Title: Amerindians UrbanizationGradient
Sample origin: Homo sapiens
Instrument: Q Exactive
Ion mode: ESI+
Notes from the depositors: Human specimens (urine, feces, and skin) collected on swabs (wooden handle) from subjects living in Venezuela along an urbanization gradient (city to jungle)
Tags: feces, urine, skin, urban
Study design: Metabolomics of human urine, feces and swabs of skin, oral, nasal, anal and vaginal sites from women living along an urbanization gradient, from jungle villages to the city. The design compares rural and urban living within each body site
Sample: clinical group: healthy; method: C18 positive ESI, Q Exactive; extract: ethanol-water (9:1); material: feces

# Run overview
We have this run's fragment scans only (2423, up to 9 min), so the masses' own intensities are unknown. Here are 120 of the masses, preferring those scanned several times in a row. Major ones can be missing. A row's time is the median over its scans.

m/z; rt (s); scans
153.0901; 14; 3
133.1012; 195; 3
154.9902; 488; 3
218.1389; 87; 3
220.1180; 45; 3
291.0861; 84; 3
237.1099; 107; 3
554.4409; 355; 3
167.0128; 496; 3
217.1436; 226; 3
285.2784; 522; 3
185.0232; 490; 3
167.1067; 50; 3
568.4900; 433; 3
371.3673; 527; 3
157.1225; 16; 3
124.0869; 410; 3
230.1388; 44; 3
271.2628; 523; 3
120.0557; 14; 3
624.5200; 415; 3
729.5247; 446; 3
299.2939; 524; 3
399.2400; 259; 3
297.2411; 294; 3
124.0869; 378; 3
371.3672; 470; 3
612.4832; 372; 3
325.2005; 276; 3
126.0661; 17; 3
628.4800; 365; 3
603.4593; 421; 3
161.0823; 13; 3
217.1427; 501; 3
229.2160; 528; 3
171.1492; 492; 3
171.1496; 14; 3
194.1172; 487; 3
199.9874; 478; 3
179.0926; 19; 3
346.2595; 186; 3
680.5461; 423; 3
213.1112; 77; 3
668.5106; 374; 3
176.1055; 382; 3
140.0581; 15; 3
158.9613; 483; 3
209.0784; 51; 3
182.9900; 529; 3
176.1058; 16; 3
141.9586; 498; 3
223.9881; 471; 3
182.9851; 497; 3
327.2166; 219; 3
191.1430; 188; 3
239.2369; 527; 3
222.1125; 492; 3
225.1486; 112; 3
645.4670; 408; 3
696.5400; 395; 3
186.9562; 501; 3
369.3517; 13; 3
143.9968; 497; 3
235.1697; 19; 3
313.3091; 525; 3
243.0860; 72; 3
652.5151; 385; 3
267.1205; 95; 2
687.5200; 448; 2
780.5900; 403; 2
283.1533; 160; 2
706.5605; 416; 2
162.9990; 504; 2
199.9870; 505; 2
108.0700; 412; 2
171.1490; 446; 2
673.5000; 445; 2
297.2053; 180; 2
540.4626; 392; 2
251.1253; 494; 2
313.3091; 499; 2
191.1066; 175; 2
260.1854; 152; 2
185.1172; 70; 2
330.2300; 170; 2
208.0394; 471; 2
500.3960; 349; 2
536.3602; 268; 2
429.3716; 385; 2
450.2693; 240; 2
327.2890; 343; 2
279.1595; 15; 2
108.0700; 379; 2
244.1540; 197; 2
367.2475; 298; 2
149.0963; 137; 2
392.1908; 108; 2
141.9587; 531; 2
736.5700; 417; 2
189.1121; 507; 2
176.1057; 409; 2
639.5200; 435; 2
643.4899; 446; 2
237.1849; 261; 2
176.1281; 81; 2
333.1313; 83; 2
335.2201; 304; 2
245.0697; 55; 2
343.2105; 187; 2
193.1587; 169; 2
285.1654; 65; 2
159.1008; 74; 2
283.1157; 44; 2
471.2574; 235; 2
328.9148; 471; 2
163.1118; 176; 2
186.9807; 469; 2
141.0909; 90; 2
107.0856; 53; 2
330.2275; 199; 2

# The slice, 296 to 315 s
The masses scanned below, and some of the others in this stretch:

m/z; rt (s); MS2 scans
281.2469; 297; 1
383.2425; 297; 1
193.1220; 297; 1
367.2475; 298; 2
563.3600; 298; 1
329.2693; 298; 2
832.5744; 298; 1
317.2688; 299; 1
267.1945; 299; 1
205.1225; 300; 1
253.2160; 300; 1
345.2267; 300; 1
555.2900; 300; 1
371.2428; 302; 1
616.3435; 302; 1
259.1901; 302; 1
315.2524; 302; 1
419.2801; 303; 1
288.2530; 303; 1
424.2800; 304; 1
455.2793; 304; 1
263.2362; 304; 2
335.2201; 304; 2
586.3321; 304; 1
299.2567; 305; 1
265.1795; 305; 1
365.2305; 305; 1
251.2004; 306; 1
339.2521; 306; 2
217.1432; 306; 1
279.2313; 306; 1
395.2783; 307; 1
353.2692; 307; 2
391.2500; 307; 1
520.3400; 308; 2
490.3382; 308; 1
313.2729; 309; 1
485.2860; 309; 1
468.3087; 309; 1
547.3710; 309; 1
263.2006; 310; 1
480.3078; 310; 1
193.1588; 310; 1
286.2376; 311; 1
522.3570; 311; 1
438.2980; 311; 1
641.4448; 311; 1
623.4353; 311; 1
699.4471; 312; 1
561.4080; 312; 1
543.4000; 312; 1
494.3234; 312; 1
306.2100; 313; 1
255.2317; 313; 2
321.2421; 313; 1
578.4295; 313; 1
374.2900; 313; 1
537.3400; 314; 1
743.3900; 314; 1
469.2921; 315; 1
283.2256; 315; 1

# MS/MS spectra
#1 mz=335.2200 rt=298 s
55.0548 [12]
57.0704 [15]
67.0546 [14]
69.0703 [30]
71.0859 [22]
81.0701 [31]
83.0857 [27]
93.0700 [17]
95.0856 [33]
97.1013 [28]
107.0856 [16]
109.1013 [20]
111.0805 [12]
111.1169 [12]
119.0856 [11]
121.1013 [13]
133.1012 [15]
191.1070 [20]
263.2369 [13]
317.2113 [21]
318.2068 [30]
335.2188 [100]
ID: By mass alone: 119.0856 C9H11+, 111.1169 C8H15+, 109.1013 C8H13+, 107.0856 C8H11+, 97.1013 C7H13+, 95.0856 C7H11+, 93.0700 C7H9+, 83.0857 C6H11+, 81.0701 C6H9+, 71.0859 C5H11+, 69.0703 C5H9+, 67.0546 C5H7+, 57.0704 C4H9+, 55.0548 C4H7+.

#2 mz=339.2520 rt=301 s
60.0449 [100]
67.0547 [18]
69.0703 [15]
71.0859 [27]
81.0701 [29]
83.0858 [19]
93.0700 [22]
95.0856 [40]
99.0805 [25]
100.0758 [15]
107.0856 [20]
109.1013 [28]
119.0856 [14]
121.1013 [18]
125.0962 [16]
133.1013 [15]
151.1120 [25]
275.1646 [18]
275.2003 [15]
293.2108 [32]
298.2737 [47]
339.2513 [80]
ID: The ion is C20H35O4+.
Peaks:
67.0547 C5H7+
69.0703 C5H9+
71.0859 C5H11+
81.0701 C6H9+
83.0858 C6H11+
93.0700 C7H9+
95.0856 C7H11+
99.0805 C6H11O+
107.0856 C8H11+
109.1013 C8H13+
119.0856 C9H11+
151.1120 C10H15O+ (loss of C10H20O3)
275.2003 C18H27O2+
293.2108 C18H29O3+ (loss of C2H6O)
339.2513 C20H35O4+ precursor

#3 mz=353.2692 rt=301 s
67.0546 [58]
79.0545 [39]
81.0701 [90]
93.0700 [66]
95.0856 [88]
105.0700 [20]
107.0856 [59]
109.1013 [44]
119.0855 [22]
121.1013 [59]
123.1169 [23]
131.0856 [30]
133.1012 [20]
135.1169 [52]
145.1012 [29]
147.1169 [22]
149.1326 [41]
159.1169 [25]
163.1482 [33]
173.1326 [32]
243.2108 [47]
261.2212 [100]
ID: Tentatively the lipid MG 18:3 (C21H36O4, [M+H]+).
Peaks:
67.0546 C5H7+
79.0545 C6H7+
81.0701 C6H9+
93.0700 C7H9+
95.0856 C7H11+
105.0700 C8H9+
107.0856 C8H11+
109.1013 C8H13+
119.0855 C9H11+
123.1169 C9H15+
131.0856 C10H11+
145.1012 C11H13+
147.1169 C11H15+
149.1326 C11H17+
159.1169 C12H15+
163.1482 C12H19+ (loss of C9H18O4)
173.1326 C13H17+
243.2108 C18H27+
261.2212 C18H29O+ (loss of C3H8O3)

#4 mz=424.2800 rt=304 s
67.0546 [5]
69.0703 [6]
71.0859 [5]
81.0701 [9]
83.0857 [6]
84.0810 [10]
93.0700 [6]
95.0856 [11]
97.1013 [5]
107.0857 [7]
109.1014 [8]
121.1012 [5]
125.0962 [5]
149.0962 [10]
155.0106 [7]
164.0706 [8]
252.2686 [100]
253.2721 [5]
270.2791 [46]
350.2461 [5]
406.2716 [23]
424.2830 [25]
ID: Probably LPE O-15:1, C20H42NO6P, as [M+H]+.
Peaks:
67.0546 C5H7+
69.0703 C5H9+
71.0859 C5H11+
81.0701 C6H9+
83.0857 C6H11+
84.0810 C5H10N+
93.0700 C7H9+
95.0856 C7H11+
97.1013 C7H13+
107.0857 C8H11+
109.1014 C8H13+
149.0962 C10H13O+
155.0106 C3H8O5P+
164.0706 C9H10NO2+
252.2686 C17H34N+ (loss of C3H9O6P)
270.2791 C17H36NO+ (loss of C3H7O5P)
350.2461 C17H37NO4P+ (loss of C3H6O2)
406.2716 C20H41NO5P+ (loss of H2O)
424.2830 C20H43NO6P+ precursor

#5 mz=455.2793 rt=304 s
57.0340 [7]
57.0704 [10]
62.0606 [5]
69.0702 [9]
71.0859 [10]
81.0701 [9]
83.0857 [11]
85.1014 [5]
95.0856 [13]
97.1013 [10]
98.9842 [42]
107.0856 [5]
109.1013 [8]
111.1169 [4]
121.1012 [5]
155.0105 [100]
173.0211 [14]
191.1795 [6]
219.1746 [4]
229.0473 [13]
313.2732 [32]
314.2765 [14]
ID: C21H44O8P+; most likely C21H43O8P as [M+H]+. No structure assigned. Class: Glycerophospholipids.
Peaks:
57.0340 C3H5O+
57.0704 C4H9+
69.0702 C5H9+
71.0859 C5H11+
81.0701 C6H9+
83.0857 C6H11+
85.1014 C6H13+
95.0856 C7H11+
97.1013 C7H13+
98.9842 H4O4P+
107.0856 C8H11+
109.1013 C8H13+
111.1169 C8H15+
155.0105 C3H8O5P+
173.0211 C3H10O6P+
191.1795 C14H23+
219.1746 C15H23O+
229.0473 C6H14O7P+
313.2732 C19H37O3+ (loss of C2H7O5P)

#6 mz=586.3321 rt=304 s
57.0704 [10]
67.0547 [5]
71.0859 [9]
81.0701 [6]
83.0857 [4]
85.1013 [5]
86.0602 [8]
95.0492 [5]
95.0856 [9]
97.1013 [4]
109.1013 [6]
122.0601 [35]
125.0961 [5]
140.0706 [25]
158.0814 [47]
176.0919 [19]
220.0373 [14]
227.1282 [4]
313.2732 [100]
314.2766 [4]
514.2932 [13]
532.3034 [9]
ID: C26H53NO11P+; most likely C26H52NO11P as [M+H]+. No structure assigned.
Peaks:
57.0704 C4H9+
67.0547 C5H7+
71.0859 C5H11+
81.0701 C6H9+
83.0857 C6H11+
85.1013 C6H13+
86.0602 C4H8NO+
95.0492 C6H7O+
95.0856 C7H11+
97.1013 C7H13+
109.1013 C8H13+
122.0601 C7H8NO+
140.0706 C7H10NO2+
158.0814 C7H12NO3+
176.0919 C7H14NO4+
220.0373 C7H11NO5P+
227.1282 C12H19O4+
313.2732 C19H37O3+
514.2932 C26H45NO7P+
532.3034 C26H47NO8P+ (loss of 3 H2O)

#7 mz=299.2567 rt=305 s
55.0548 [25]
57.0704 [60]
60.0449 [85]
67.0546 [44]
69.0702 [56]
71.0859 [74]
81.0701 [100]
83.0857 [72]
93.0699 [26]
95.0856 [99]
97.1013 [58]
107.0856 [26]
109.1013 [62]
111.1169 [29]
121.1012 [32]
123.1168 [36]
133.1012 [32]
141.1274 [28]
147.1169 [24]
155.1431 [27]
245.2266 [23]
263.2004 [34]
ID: C18H35O3+; most likely C18H34O3 as [M+H]+. No structure assigned. Class: Fatty Acyls.
Candidates for C18H34O3 [M+H]+, with the chance of each:
9-Oxooctadecanoic acid, CCCCCCCCCC(=O)CCCCCCCC(=O)O, p=46%
10-Oxooctadecanoic acid, CCCCCCCCC(=O)CCCCCCCCC(=O)O, p=5%
FA 18:1+1O, CCCCCCCCC1OC1CCCCCCCC(=O)O, p=4%
none of these, p=45%
Peaks:
55.0548 C4H7+
57.0704 C4H9+
67.0546 C5H7+
69.0702 C5H9+
71.0859 C5H11+
81.0701 C6H9+
83.0857 C6H11+
93.0699 C7H9+
95.0856 C7H11+
97.1013 C7H13+
107.0856 C8H11+
109.1013 C8H13+ (loss of C10H22O3)
111.1169 C8H15+ (loss of C10H20O3)
123.1168 C9H15+ (loss of C9H20O3)
141.1274 C9H17O+ (loss of C9H18O2)
147.1169 C11H15+
155.1431 C10H19O+ (loss of C8H16O2)
245.2266 C18H29+ (loss of 3 H2O)

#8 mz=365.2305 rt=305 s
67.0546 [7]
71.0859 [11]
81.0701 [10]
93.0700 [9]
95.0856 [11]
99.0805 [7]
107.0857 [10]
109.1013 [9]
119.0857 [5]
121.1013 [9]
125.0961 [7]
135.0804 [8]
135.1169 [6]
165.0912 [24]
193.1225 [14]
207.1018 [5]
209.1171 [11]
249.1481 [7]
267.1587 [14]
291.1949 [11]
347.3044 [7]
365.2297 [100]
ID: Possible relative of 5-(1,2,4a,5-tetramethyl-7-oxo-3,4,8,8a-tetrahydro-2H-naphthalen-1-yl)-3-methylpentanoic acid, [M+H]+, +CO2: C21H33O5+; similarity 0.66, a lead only. Candidate ion formulas, none certain: C21H33O5+ 0.81. Under C21H33O5+: fragment formulas: 291.1949 C18H27O3+, 267.1587 C15H23O4+, 249.1481 C15H21O3+, 209.1171 C12H17O3+, 207.1018 C12H15O3+, 193.1225 C12H17O2+, 165.0912 C10H13O2+, 135.0804 C9H11O+, 119.0857 C9H11+, 109.1013 C8H13+, 107.0857 C8H11+, 99.0805 C6H11O+, 95.0856 C7H11+, 93.0700 C7H9+, 81.0701 C6H9+, 71.0859 C5H11+, 67.0546 C5H7+.

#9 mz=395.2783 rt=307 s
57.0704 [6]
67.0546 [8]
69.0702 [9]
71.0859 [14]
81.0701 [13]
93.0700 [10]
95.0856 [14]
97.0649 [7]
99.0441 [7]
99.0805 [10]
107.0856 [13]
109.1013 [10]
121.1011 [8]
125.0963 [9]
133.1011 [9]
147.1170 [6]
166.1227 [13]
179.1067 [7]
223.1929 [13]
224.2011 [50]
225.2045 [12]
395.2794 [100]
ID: Best ion formula, uncertain: C23H39O5+.
Peaks:
57.0704 C4H9+
67.0546 C5H7+
69.0702 C5H9+
71.0859 C5H11+
81.0701 C6H9+
93.0700 C7H9+
95.0856 C7H11+
97.0649 C6H9O+
99.0441 C5H7O2+
99.0805 C6H11O+
107.0856 C8H11+
109.1013 C8H13+
147.1170 C11H15+
179.1067 C11H15O2+
395.2794 C23H39O5+ precursor

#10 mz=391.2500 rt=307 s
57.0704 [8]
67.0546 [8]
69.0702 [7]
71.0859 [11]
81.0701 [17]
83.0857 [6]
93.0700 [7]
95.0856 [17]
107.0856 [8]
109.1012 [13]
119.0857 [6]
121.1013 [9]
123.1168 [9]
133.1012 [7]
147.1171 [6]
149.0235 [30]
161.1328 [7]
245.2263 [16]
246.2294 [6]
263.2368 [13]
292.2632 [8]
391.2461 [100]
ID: Candidate ion formulas, none certain: C23H35O5+ 0.40. By mass alone: 161.1328 C12H17+, 147.1171 C11H15+, 123.1168 C9H15+, 119.0857 C9H11+, 109.1012 C8H13+, 107.0856 C8H11+, 95.0856 C7H11+, 93.0700 C7H9+, 83.0857 C6H11+, 81.0701 C6H9+, 71.0859 C5H11+, 69.0702 C5H9+, 67.0546 C5H7+, 57.0704 C4H9+.

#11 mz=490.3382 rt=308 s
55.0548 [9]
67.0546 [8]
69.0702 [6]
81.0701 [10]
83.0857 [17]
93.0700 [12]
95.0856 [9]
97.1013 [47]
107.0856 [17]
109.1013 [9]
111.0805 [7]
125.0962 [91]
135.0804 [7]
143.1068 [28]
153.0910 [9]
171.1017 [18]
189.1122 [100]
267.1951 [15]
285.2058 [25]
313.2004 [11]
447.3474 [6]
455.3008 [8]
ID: Candidate ion formulas, none certain: C25H48NO8+ 0.72. Under C25H48NO8+: fragment formulas: 455.3008 C25H43O7+, 313.2004 C17H29O5+, 285.2058 C16H29O4+, 267.1951 C16H27O3+, 189.1122 C9H17O4+, 171.1017 C9H15O3+, 153.0910 C9H13O2+, 143.1068 C8H15O2+, 135.0804 C9H11O+, 111.0805 C7H11O+, 109.1013 C8H13+, 107.0856 C8H11+, 97.1013 C7H13+, 95.0856 C7H11+, 93.0700 C7H9+, 83.0857 C6H11+, 81.0701 C6H9+, 69.0702 C5H9+, 67.0546 C5H7+, 55.0548 C4H7+.

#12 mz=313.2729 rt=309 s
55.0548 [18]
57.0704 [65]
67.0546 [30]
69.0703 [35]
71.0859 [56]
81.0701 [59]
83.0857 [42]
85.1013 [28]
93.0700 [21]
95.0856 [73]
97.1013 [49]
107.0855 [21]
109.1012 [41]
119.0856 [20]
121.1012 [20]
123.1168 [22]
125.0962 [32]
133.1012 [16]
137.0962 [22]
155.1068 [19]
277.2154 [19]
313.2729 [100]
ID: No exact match. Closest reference: FA 18:1 ([M+H]+ 283.2632), shifted by +30.0106 (+CH2O). Ion C19H37O3+, neutral C19H36O3. Treat the relationship as a lead only.
Peaks:
55.0548 C4H7+
57.0704 C4H9+
67.0546 C5H7+
69.0703 C5H9+
71.0859 C5H11+
81.0701 C6H9+
83.0857 C6H11+
85.1013 C6H13+
93.0700 C7H9+
95.0856 C7H11+
97.1013 C7H13+
107.0855 C8H11+
109.1012 C8H13+
119.0856 C9H11+
123.1168 C9H15+ (loss of C10H22O3)
137.0962 C9H13O+
155.1068 C9H15O2+ (loss of C10H22O)
313.2729 C19H37O3+ precursor

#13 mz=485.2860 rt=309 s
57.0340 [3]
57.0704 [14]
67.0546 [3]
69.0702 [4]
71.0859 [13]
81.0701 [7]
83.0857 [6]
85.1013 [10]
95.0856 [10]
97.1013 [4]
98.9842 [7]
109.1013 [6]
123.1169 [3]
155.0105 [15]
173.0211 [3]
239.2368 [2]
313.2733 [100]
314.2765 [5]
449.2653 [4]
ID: [M+H]+ of C22H45O9P. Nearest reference: LPG 16:0; the fit is partial. Belongs to lysophosphatidylglycerol.
Peaks:
109.1013 C8H13+
155.0105 C3H8O5P+
173.0211 C3H10O6P+
239.2368 C16H31O+
313.2733 C19H37O3+ (loss of C3H9O6P)
449.2653 C22H42O7P+ (loss of 2 H2O)

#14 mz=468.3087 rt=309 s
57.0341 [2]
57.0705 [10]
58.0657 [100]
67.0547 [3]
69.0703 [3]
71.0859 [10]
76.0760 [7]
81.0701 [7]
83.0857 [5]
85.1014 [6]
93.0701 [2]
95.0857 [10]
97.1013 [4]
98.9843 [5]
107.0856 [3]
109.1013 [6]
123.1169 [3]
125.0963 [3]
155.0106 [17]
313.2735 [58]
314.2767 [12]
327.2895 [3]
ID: The ion is C22H47NO7P+. Class: Glycerophospholipids. A better scan would help confirm this.
Peaks:
57.0705 C4H9+
58.0657 C3H8N+
71.0859 C5H11+
76.0760 C3H10NO+
81.0701 C6H9+
83.0857 C6H11+
85.1014 C6H13+
95.0857 C7H11+
98.9843 H4O4P+
109.1013 C8H13+
155.0106 C3H8O5P+
313.2735 C19H37O3+ (loss of C3H10NO4P)

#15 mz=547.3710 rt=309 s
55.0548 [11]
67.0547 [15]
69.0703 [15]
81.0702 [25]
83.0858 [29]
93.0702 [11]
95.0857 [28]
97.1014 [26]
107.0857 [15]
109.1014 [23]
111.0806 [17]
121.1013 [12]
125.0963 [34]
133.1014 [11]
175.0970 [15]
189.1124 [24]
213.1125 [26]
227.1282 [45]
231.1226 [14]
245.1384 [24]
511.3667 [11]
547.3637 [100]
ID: By mass alone: 111.0806 C7H11O+, 109.1014 C8H13+, 107.0857 C8H11+, 97.1014 C7H13+, 95.0857 C7H11+, 93.0702 C7H9+, 83.0858 C6H11+, 81.0702 C6H9+, 69.0703 C5H9+, 67.0547 C5H7+, 55.0548 C4H7+.

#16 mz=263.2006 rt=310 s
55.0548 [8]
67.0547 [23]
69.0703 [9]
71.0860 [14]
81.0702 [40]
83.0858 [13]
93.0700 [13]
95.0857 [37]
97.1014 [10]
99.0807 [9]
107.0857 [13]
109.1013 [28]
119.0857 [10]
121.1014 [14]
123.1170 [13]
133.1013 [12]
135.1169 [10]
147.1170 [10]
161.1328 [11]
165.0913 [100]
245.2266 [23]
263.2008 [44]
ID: The ion is C17H27O2+.
Peaks:
55.0548 C4H7+
67.0547 C5H7+ (loss of C12H20O2)
69.0703 C5H9+ (loss of C12H18O2)
71.0860 C5H11+ (loss of C12H16O2)
81.0702 C6H9+ (loss of C11H18O2)
83.0858 C6H11+ (loss of C11H16O2)
93.0700 C7H9+ (loss of C10H18O2)
95.0857 C7H11+ (loss of C10H16O2)
97.1014 C7H13+ (loss of C10H14O2)
99.0807 C6H11O+ (loss of C11H16O)
107.0857 C8H11+ (loss of C9H16O2)
109.1013 C8H13+ (loss of C9H14O2)
119.0857 C9H11+ (loss of C8H16O2)
123.1170 C9H15+ (loss of C8H12O2)
147.1170 C11H15+ (loss of C6H12O2)
161.1328 C12H17+ (loss of C5H10O2)
165.0913 C10H13O2+ (loss of C7H14)
263.2008 C17H27O2+ precursor

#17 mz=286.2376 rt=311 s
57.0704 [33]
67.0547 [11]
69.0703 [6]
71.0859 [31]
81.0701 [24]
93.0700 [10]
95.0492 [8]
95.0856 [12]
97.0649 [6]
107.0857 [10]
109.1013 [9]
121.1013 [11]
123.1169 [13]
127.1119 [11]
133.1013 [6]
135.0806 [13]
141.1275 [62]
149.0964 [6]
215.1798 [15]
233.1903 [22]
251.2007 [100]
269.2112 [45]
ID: C16H32NO3+; most likely C16H28O3 as [M+NH4]+. No structure assigned.
Peaks:
57.0704 C4H9+
67.0547 C5H7+
69.0703 C5H9+
71.0859 C5H11+
81.0701 C6H9+
93.0700 C7H9+
95.0492 C6H7O+
95.0856 C7H11+ (loss of C9H21NO3)
97.0649 C6H9O+ (loss of C10H23NO2)
107.0857 C8H11+
109.1013 C8H13+ (loss of C8H19NO3)
123.1169 C9H15+ (loss of C7H17NO3)
127.1119 C8H15O+ (loss of C8H17NO2)
135.0806 C9H11O+
141.1275 C9H17O+ (loss of C7H15NO2)
149.0964 C10H13O+
215.1798 C16H23+
233.1903 C16H25O+ (loss of 2 H2O + NH3)
251.2007 C16H27O2+ (loss of H2O + NH3)
269.2112 C16H29O3+ (loss of NH3)

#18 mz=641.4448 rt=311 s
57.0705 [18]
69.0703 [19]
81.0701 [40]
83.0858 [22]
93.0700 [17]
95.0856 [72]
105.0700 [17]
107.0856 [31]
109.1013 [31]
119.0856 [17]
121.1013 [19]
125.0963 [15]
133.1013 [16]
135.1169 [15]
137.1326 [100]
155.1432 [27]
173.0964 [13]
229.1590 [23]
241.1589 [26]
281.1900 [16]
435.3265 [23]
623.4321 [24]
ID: Best ion formula, uncertain: C39H61O7+. Another ion of the same compound would help confirm this.
Peaks:
57.0705 C4H9+
69.0703 C5H9+
81.0701 C6H9+
83.0858 C6H11+
93.0700 C7H9+
95.0856 C7H11+
105.0700 C8H9+
107.0856 C8H11+
109.1013 C8H13+
119.0856 C9H11+
137.1326 C10H17+
155.1432 C10H19O+
173.0964 C12H13O+
229.1590 C16H21O+
241.1589 C17H21O+
281.1900 C20H25O+
435.3265 C30H43O2+
623.4321 C39H59O6+ (loss of H2O)

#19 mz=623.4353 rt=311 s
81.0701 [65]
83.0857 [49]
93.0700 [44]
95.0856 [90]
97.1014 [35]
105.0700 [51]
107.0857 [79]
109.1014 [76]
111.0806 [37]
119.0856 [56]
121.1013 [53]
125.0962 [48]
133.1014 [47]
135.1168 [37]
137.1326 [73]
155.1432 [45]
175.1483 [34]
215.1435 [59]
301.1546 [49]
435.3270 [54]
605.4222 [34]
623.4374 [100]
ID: Candidate ion formulas, none certain: C33H59N4O7+ 0.27. By mass alone: 137.1326 C10H17+, 119.0856 C9H11+, 109.1014 C8H13+, 107.0857 C8H11+, 105.0700 C8H9+, 97.1014 C7H13+, 95.0856 C7H11+, 93.0700 C7H9+, 83.0857 C6H11+, 81.0701 C6H9+.

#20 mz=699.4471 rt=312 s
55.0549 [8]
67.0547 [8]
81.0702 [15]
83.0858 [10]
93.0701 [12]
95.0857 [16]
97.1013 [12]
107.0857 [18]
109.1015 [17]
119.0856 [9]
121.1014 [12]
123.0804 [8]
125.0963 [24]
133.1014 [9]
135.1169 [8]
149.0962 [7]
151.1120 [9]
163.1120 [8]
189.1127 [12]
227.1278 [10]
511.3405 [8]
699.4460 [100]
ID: Candidate ion formulas, none certain: C41H63O9+ 0.54. If right, neutral C41H62O9, [M+H]+. Under C41H63O9+: peaks explained: 511.3405 C32H47O5+, 227.1278 C12H19O4+, 189.1127 C9H17O4+, 163.1120 C11H15O+, 151.1120 C10H15O+, 149.0962 C10H13O+, 119.0856 C9H11+, 109.1015 C8H13+, 107.0857 C8H11+, 97.1013 C7H13+, 95.0857 C7H11+, 93.0701 C7H9+, 83.0858 C6H11+, 81.0702 C6H9+, 67.0547 C5H7+, 55.0549 C4H7+.

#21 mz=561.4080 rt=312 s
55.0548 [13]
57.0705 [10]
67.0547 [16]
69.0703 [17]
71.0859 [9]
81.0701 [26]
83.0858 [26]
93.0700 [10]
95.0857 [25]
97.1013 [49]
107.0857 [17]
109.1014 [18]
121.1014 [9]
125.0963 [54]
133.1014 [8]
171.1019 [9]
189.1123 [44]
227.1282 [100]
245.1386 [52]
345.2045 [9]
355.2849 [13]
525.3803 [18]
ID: By mass alone: 171.1019 C9H15O3+, 109.1014 C8H13+, 107.0857 C8H11+, 97.1013 C7H13+, 95.0857 C7H11+, 93.0700 C7H9+, 83.0858 C6H11+, 81.0701 C6H9+, 71.0859 C5H11+, 69.0703 C5H9+, 67.0547 C5H7+, 57.0705 C4H9+, 55.0548 C4H7+.

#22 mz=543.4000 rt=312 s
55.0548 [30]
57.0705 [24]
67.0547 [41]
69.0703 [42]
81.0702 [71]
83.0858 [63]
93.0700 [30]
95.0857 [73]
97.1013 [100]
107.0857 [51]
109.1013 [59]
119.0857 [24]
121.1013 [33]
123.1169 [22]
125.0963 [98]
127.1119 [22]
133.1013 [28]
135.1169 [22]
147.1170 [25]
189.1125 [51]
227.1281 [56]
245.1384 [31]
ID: Candidate ion formulas, none certain: C29H55N2O7+ 0.30. By mass alone: 147.1170 C11H15+, 123.1169 C9H15+, 119.0857 C9H11+, 109.1013 C8H13+, 107.0857 C8H11+, 97.1013 C7H13+, 95.0857 C7H11+, 93.0700 C7H9+, 83.0858 C6H11+, 81.0702 C6H9+, 69.0703 C5H9+, 67.0547 C5H7+, 57.0705 C4H9+, 55.0548 C4H7+.

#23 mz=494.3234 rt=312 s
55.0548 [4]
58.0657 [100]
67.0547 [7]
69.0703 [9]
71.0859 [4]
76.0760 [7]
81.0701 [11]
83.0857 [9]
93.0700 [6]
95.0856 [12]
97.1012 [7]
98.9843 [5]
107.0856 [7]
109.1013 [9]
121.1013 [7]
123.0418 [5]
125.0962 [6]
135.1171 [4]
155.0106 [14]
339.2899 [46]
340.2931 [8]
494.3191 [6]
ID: C24H49NO7P+; most likely C24H48NO7P as [M+H]+. No structure assigned. Class: Glycerophospholipids.
Candidates for C24H48NO7P [M+H]+, with the chance of each:
CCCCCCCCC=CCCCCCCCC(=O)OCC(O)COP(=O)(O)OCCNC (in silico), p=12%
none of these, p=88%
Peaks:
55.0548 C4H7+
58.0657 C3H8N+
67.0547 C5H7+
69.0703 C5H9+
71.0859 C5H11+
76.0760 C3H10NO+
81.0701 C6H9+
83.0857 C6H11+
93.0700 C7H9+
95.0856 C7H11+
97.1012 C7H13+
98.9843 H4O4P+
107.0856 C8H11+
109.1013 C8H13+
155.0106 C3H8O5P+
339.2899 C21H39O3+ (loss of C3H10NO4P)
494.3191 C24H49NO7P+ precursor

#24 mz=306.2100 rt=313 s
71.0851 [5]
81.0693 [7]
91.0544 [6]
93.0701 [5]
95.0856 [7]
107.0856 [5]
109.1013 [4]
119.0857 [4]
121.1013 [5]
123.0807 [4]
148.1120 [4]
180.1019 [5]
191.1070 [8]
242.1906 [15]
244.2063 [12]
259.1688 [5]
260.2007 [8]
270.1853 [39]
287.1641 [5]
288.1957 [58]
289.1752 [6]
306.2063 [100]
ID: By mass alone: 95.0856 C7H11+, 93.0701 C7H9+, 91.0544 C7H7+, 81.0693 C6H9+, 71.0851 C5H11+.

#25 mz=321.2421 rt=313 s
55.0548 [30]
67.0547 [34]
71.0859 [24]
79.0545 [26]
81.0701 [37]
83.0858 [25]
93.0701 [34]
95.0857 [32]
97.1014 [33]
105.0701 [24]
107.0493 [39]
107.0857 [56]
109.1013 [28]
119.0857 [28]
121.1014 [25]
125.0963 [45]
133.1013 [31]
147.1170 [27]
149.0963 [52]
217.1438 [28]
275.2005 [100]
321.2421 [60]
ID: The ion is C20H33O3+.
Peaks:
55.0548 C4H7+
67.0547 C5H7+
71.0859 C5H11+
79.0545 C6H7+
81.0701 C6H9+
83.0858 C6H11+
93.0701 C7H9+
95.0857 C7H11+
97.1014 C7H13+
105.0701 C8H9+
107.0493 C7H7O+
107.0857 C8H11+
109.1013 C8H13+
119.0857 C9H11+
147.1170 C11H15+ (loss of C9H18O3)
149.0963 C10H13O+ (loss of C10H20O2)
275.2005 C18H27O2+ (loss of C2H6O)
321.2421 C20H33O3+ precursor

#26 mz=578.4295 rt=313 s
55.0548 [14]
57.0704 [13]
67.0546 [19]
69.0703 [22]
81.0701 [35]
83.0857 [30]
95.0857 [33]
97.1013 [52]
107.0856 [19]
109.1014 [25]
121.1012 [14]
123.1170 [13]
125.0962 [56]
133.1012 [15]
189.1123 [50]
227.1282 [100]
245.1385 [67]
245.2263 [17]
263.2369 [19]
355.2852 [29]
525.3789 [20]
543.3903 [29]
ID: C30H60NO9+; most likely C30H56O9 as [M+NH4]+. No structure assigned. Class: Fatty Acyls.
Peaks:
55.0548 C4H7+
57.0704 C4H9+
67.0546 C5H7+
69.0703 C5H9+
81.0701 C6H9+
83.0857 C6H11+
95.0857 C7H11+
97.1013 C7H13+
107.0856 C8H11+
109.1014 C8H13+
123.1170 C9H15+
189.1123 C9H17O4+
227.1282 C12H19O4+
245.1385 C12H21O5+
245.2263 C18H29+
263.2369 C18H31O+
355.2852 C21H39O4+
525.3789 C30H53O7+ (loss of 2 H2O + NH3)
543.3903 C30H55O8+ (loss of H2O + NH3)

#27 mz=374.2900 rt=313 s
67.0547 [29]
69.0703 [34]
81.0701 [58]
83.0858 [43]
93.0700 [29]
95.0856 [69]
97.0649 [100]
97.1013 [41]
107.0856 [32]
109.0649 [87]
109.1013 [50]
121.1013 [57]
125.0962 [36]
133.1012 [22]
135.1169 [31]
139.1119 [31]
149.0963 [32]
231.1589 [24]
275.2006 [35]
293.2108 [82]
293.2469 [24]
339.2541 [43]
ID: C20H40NO5+; most likely C20H36O5 as [M+NH4]+. No structure assigned.
Peaks:
67.0547 C5H7+
69.0703 C5H9+
81.0701 C6H9+
83.0858 C6H11+
93.0700 C7H9+
95.0856 C7H11+
97.0649 C6H9O+
97.1013 C7H13+
107.0856 C8H11+
109.0649 C7H9O+
109.1013 C8H13+
139.1119 C9H15O+
149.0963 C10H13O+
231.1589 C12H23O4+ (loss of C8H17NO)
275.2006 C18H27O2+
293.2108 C18H29O3+
293.2469 C19H33O2+
339.2541 C20H35O4+ (loss of H2O + NH3)

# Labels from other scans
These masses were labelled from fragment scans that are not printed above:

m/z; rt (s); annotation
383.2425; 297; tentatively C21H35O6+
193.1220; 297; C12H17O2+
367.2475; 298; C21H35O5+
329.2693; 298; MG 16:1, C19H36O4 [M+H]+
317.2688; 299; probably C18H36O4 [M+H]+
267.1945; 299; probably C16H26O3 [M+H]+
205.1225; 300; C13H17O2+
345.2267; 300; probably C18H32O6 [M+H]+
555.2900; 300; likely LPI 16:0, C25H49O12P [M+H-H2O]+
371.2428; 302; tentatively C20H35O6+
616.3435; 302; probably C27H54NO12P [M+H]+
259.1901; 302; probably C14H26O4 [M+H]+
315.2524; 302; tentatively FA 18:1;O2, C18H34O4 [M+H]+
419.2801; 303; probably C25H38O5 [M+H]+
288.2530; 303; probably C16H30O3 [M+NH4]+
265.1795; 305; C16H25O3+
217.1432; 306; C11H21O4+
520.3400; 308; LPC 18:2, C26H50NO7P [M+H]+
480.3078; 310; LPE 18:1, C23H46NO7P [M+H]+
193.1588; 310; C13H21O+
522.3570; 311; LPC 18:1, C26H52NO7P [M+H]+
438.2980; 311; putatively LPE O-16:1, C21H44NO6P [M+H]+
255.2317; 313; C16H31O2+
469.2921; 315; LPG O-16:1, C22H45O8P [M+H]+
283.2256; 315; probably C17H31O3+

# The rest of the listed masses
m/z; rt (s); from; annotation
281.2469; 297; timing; probably [M+H-2H2O]+ of the molecule that gives 317.2688 (C18H36O4)
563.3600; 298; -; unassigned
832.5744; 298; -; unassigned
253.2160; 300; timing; probably [M+H-H2O]+ of the molecule that gives 288.2530 (C16H30O3)
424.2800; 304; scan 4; likely LPE O-15:1, C20H42NO6P [M+H]+
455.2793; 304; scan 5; probably C21H43O8P [M+H]+
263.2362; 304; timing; probably [M+H-2H2O]+ of the molecule that gives 299.2567 (C18H34O3)
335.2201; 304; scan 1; unassigned
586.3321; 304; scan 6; probably C26H52NO11P [M+H]+
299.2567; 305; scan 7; probably C18H34O3 [M+H]+
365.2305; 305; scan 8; unassigned
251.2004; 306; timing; probably [M+H-H2O]+ of the molecule that gives 286.2376 (C16H28O3)
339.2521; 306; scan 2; C20H35O4+
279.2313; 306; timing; probably [M+H-2H2O]+ of the molecule that gives 315.2524 (tentatively FA 18:1;O2)
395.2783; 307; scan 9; tentatively C23H39O5+
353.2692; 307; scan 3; tentatively MG 18:3, C21H36O4 [M+H]+
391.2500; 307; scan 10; unassigned
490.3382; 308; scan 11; unassigned
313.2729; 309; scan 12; probably C19H36O3 [M+H]+
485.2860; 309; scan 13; tentatively LPG 16:0 or an isomer, C22H45O9P [M+H]+
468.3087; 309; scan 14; probably C22H47NO7P+
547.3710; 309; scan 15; unassigned
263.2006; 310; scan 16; C17H27O2+
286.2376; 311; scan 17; probably C16H28O3 [M+NH4]+
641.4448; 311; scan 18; tentatively C39H61O7+
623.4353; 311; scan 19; unassigned
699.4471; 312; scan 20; unassigned
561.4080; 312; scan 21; unassigned
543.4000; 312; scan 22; unassigned
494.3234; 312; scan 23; probably C24H48NO7P [M+H]+
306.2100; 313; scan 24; unassigned
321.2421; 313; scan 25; C20H33O3+
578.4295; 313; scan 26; probably C30H56O9 [M+NH4]+
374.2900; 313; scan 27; probably C20H36O5 [M+NH4]+
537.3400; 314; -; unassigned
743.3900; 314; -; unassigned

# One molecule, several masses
- At 299 s, 2 masses probably come from one molecule, C18H36O4: 317.2688 [M+H]+ and 281.2469 [M+H-2H2O]+.
- At 302 s, 2 masses probably come from one molecule, tentatively FA 18:1;O2 (C18H34O4): 315.2524 [M+H]+ and 279.2313 [M+H-2H2O]+.
- At 303 s, 2 masses probably come from one molecule, C16H30O3: 288.2530 [M+NH4]+ and 253.2160 [M+H-H2O]+.
- At 305 s, 2 masses probably come from one molecule, C18H34O3: 299.2567 [M+H]+ and 263.2362 [M+H-2H2O]+.
- At 311 s, 2 masses probably come from one molecule, C16H28O3: 286.2376 [M+NH4]+ and 251.2004 [M+H-H2O]+.